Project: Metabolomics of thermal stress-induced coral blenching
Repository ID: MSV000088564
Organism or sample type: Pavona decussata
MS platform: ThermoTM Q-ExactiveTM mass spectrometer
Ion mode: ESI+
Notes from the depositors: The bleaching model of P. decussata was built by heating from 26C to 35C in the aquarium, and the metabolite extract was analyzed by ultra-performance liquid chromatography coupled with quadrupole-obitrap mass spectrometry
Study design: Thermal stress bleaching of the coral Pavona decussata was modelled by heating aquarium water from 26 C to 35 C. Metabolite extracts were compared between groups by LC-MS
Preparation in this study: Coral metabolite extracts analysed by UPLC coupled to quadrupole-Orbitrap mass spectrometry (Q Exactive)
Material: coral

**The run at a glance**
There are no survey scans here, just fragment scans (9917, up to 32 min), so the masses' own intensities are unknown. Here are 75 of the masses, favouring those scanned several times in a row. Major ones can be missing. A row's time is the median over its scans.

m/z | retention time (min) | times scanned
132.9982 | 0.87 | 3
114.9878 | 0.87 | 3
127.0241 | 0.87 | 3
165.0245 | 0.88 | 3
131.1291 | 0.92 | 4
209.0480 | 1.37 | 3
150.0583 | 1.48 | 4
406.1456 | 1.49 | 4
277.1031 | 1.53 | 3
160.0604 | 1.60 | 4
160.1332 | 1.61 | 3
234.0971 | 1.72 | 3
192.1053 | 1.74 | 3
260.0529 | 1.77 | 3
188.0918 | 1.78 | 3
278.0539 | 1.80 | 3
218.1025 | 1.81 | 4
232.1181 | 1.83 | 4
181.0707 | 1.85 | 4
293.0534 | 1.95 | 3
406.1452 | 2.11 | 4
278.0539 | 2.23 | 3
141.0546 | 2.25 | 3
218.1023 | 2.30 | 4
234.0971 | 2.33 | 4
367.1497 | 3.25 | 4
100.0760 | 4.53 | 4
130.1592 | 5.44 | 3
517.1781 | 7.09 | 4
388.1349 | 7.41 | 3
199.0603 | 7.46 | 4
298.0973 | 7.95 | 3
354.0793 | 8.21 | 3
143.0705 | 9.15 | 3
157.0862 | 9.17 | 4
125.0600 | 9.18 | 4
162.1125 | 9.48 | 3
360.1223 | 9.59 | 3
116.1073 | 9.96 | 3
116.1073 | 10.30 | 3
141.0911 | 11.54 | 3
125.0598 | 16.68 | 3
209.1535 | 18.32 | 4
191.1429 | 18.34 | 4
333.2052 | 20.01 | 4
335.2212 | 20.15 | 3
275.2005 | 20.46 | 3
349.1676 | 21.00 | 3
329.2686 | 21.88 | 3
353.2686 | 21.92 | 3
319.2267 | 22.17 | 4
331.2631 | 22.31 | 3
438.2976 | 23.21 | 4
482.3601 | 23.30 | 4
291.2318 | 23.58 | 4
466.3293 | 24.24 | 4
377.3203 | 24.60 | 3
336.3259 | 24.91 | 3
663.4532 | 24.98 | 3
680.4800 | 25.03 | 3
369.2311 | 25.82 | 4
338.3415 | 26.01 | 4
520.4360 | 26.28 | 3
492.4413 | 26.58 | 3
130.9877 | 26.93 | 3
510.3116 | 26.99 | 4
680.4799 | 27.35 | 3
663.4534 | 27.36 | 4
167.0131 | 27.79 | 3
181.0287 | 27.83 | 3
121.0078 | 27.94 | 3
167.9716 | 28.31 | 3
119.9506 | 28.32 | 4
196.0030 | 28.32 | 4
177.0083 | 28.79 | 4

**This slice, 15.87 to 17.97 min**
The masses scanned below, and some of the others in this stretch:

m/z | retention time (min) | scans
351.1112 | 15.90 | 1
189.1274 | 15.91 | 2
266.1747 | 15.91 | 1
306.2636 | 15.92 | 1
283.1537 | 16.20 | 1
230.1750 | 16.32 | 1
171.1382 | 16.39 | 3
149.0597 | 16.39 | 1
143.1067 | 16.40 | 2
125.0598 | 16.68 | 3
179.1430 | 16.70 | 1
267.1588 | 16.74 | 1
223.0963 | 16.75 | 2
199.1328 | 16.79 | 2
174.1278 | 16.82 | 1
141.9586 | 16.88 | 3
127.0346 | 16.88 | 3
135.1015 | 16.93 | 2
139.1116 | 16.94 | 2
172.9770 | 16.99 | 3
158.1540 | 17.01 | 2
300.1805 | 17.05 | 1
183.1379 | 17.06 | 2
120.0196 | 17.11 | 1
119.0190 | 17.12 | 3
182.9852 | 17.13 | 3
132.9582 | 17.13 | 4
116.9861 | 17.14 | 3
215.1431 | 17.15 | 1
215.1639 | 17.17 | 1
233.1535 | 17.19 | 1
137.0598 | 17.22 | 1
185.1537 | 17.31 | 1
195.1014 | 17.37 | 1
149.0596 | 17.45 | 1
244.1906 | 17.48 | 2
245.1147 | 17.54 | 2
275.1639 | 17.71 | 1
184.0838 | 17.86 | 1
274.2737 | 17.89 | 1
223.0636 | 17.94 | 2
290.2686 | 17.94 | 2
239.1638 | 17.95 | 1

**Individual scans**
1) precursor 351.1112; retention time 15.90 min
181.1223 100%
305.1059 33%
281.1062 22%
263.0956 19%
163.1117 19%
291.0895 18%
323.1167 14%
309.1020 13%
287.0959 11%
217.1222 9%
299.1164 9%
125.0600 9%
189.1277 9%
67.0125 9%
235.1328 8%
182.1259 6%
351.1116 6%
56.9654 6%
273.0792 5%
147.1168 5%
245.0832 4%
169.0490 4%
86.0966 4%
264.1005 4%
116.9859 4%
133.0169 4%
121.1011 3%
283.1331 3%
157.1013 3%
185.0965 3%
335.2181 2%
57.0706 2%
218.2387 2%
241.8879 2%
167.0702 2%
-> Mass differences fit CO to 323.1167, C2H2O to 309.1020, CH2O2 to 305.1059, C2H4O2 to 291.0895. By mass alone: 163.1117 C11H15O+, 125.0600 C7H9O2+. Tentative formulas, best first: C14H23O8S+ 0.36; C17H20ClN2O4+ 0.30.

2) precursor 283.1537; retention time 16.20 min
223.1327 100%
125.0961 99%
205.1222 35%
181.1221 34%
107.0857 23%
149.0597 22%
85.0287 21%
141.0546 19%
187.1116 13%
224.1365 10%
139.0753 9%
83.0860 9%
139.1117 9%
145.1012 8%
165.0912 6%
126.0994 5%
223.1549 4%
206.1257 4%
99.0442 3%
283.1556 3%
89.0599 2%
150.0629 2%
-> C15H23O5+; most likely C15H22O5 as [M+H]+. No structure assigned. Estimated probability 0.88.
Annotated peaks: 83.0860: C6H11+ | 85.0287: C4H5O2+ | 107.0857: C8H11+ | 125.0961: C8H13O+ | 139.0753: C8H11O2+ | 139.1117: C9H15O+ | 141.0546: C7H9O3+ | 145.1012: C11H13+ | 149.0597: C9H9O2+ | 165.0912: C10H13O2+ | 181.1221: C11H17O2+ | 187.1116: C13H15O+ | 205.1222: C13H17O2+ loss of C2H6O3 | 223.1327: C13H19O3+ loss of C2H4O2 | 283.1556: C15H23O5+ precursor

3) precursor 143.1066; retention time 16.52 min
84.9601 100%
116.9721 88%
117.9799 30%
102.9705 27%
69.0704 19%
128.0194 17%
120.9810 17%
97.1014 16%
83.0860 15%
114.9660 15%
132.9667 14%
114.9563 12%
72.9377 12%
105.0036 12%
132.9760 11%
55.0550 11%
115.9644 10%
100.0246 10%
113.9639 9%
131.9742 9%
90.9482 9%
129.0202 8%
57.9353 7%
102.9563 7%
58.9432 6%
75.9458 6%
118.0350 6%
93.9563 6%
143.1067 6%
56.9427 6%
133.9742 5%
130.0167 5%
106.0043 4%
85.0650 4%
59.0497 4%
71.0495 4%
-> C8H15O2+; most likely C8H14O2 as [M+H]+. No structure assigned. Some main peaks are unassigned, so the spectrum may be mixed.

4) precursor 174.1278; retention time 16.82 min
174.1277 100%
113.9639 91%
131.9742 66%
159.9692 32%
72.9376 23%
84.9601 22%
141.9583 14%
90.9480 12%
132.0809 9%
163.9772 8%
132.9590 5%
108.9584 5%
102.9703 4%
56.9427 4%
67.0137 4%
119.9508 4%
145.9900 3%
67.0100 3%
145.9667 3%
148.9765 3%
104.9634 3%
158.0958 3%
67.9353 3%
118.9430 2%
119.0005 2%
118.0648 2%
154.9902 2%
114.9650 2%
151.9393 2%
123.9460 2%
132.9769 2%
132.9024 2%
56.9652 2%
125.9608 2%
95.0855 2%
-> Ion formula probably C12H16N+. This scan alone may not settle the call. Some main peaks are unassigned, so the spectrum may be mixed.

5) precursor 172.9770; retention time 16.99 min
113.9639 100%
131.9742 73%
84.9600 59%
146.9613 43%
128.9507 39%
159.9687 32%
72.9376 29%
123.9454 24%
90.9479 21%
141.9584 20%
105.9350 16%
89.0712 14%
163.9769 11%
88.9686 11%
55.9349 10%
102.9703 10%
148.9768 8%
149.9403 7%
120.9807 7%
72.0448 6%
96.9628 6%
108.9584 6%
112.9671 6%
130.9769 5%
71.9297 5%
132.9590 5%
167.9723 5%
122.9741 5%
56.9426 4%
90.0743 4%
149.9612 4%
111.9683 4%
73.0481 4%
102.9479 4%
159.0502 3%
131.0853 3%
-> Reads as inorganic or metal-containing ion. Estimated probability 0.80.

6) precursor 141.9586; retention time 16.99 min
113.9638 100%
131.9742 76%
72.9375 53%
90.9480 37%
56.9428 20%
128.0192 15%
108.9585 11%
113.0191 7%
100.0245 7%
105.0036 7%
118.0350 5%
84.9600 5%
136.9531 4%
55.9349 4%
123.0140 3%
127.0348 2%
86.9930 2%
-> Probably not a sample metabolite as such: iron adduct ion, FeC3H4NO2+. Estimated probability 0.93.

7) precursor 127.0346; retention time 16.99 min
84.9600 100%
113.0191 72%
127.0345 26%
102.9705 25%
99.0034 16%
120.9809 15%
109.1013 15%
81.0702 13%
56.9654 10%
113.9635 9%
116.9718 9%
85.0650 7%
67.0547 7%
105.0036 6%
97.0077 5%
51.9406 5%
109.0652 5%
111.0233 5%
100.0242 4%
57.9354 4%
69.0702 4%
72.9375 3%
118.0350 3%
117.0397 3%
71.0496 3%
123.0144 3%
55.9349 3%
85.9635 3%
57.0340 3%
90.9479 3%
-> Mass differences fit C2H4 to 99.0034. By mass alone: 67.0547 C5H7+.

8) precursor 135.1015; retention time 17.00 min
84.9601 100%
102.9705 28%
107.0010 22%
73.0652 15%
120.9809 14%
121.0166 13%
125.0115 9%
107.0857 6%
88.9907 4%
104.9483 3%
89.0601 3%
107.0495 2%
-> The ion is C6H15O3+. Some main peaks are unassigned, so the spectrum may be mixed.

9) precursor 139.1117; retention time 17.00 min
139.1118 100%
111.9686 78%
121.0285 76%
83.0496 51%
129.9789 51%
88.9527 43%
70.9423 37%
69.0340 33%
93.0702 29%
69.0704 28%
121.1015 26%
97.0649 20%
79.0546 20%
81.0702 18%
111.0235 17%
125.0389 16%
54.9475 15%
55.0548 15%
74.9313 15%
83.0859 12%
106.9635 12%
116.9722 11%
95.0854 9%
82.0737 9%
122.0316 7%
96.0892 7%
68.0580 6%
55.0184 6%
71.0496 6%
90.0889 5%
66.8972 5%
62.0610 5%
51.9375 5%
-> The ion is C9H15O+.

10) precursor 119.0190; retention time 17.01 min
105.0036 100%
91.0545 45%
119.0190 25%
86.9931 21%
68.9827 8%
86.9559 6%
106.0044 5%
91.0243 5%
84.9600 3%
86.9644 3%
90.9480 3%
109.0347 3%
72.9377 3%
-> Probably not a sample metabolite as such: magnesium adduct ion, MgC2H7O4+. Estimated probability 0.97.

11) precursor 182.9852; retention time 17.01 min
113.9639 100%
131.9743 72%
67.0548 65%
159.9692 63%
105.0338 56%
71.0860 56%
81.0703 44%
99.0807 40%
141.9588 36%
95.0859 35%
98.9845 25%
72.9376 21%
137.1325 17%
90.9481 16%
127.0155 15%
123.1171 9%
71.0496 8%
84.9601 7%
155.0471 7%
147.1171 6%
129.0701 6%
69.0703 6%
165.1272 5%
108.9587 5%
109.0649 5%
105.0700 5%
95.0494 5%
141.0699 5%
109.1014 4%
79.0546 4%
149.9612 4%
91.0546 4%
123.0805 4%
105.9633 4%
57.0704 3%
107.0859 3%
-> Probably not a sample metabolite as such: iron adduct ion, FeC5H7N2O2+. This scan alone may not settle the call. Estimated probability 0.91.

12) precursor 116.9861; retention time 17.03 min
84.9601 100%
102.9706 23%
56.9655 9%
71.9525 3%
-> Reads as inorganic or metal-containing ion. Estimated probability 0.80.

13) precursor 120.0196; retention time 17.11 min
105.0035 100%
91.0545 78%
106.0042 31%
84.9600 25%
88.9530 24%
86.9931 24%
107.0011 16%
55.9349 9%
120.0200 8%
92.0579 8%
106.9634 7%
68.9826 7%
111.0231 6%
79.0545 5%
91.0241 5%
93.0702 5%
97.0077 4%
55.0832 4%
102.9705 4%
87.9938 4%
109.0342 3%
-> No confident match or formula.

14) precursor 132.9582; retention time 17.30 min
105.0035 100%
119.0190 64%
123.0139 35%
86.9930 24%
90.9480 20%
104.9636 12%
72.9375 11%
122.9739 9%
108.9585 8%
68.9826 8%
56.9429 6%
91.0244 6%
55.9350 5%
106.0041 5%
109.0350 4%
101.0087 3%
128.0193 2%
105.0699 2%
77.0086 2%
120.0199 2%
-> Mass differences fit CO to 104.9636, C2H2O to 90.9480, C2H4O2 to 72.9375.

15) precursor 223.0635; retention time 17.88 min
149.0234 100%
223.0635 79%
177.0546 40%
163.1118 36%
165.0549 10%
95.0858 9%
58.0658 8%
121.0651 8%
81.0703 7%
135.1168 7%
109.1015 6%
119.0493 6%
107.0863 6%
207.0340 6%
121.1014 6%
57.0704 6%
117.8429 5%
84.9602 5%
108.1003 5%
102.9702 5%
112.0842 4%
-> Probably not a sample metabolite as such: calcium adduct ion, CaC10H15O3+. This scan alone may not settle the call. Estimated probability 0.78.

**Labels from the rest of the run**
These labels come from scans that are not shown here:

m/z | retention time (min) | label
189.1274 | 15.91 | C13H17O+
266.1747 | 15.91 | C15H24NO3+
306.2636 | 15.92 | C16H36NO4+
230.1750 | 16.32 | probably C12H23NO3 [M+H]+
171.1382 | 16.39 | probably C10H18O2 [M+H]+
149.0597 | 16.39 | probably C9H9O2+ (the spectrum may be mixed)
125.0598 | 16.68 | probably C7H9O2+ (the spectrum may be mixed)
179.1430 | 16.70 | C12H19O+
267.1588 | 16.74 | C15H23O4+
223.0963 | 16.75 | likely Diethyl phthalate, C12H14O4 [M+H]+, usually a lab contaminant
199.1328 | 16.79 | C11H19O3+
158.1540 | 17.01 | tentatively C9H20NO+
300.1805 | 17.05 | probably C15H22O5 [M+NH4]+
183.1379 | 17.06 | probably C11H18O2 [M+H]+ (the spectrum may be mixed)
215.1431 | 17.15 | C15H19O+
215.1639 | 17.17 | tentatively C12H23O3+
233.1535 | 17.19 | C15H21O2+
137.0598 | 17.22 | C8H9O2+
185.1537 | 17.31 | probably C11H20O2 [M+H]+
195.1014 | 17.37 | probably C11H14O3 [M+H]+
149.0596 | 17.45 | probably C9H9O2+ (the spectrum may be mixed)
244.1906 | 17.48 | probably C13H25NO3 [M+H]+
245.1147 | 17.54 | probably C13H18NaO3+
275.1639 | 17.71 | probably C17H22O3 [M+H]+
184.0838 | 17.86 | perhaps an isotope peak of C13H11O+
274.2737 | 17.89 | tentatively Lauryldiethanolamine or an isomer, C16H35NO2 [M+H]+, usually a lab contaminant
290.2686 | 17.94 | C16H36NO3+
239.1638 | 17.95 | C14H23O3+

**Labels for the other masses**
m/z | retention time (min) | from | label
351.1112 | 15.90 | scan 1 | unknown
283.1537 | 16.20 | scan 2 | probably C15H22O5 [M+H]+
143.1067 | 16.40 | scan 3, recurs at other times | probably C8H14O2 [M+H]+ (the spectrum may be mixed) (perhaps background, or a peak's tail)
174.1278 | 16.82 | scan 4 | tentatively C12H16N+ (the spectrum may be mixed)
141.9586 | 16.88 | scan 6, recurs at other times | probably an iron adduct ion (perhaps background, or a peak's tail)
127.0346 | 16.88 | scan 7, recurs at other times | unknown (perhaps background, or a peak's tail)
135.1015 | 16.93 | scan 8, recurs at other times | probably C6H15O3+ (the spectrum may be mixed) (perhaps background, or a peak's tail)
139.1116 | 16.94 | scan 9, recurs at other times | probably C9H15O+ (perhaps background, or a peak's tail)
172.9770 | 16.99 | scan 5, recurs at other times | probably an inorganic or metal-containing ion (perhaps background, or a peak's tail)
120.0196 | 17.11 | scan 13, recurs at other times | unknown (perhaps background, or a peak's tail)
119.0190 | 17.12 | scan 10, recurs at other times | probably a magnesium adduct ion (perhaps background, or a peak's tail)
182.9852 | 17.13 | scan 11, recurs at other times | probably an iron adduct ion (perhaps background, or a peak's tail)
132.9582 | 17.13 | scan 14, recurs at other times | unknown (perhaps background, or a peak's tail)
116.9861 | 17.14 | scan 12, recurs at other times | probably an inorganic or metal-containing ion (perhaps background, or a peak's tail)
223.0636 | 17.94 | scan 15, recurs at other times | probably a calcium adduct ion (perhaps background, or a peak's tail)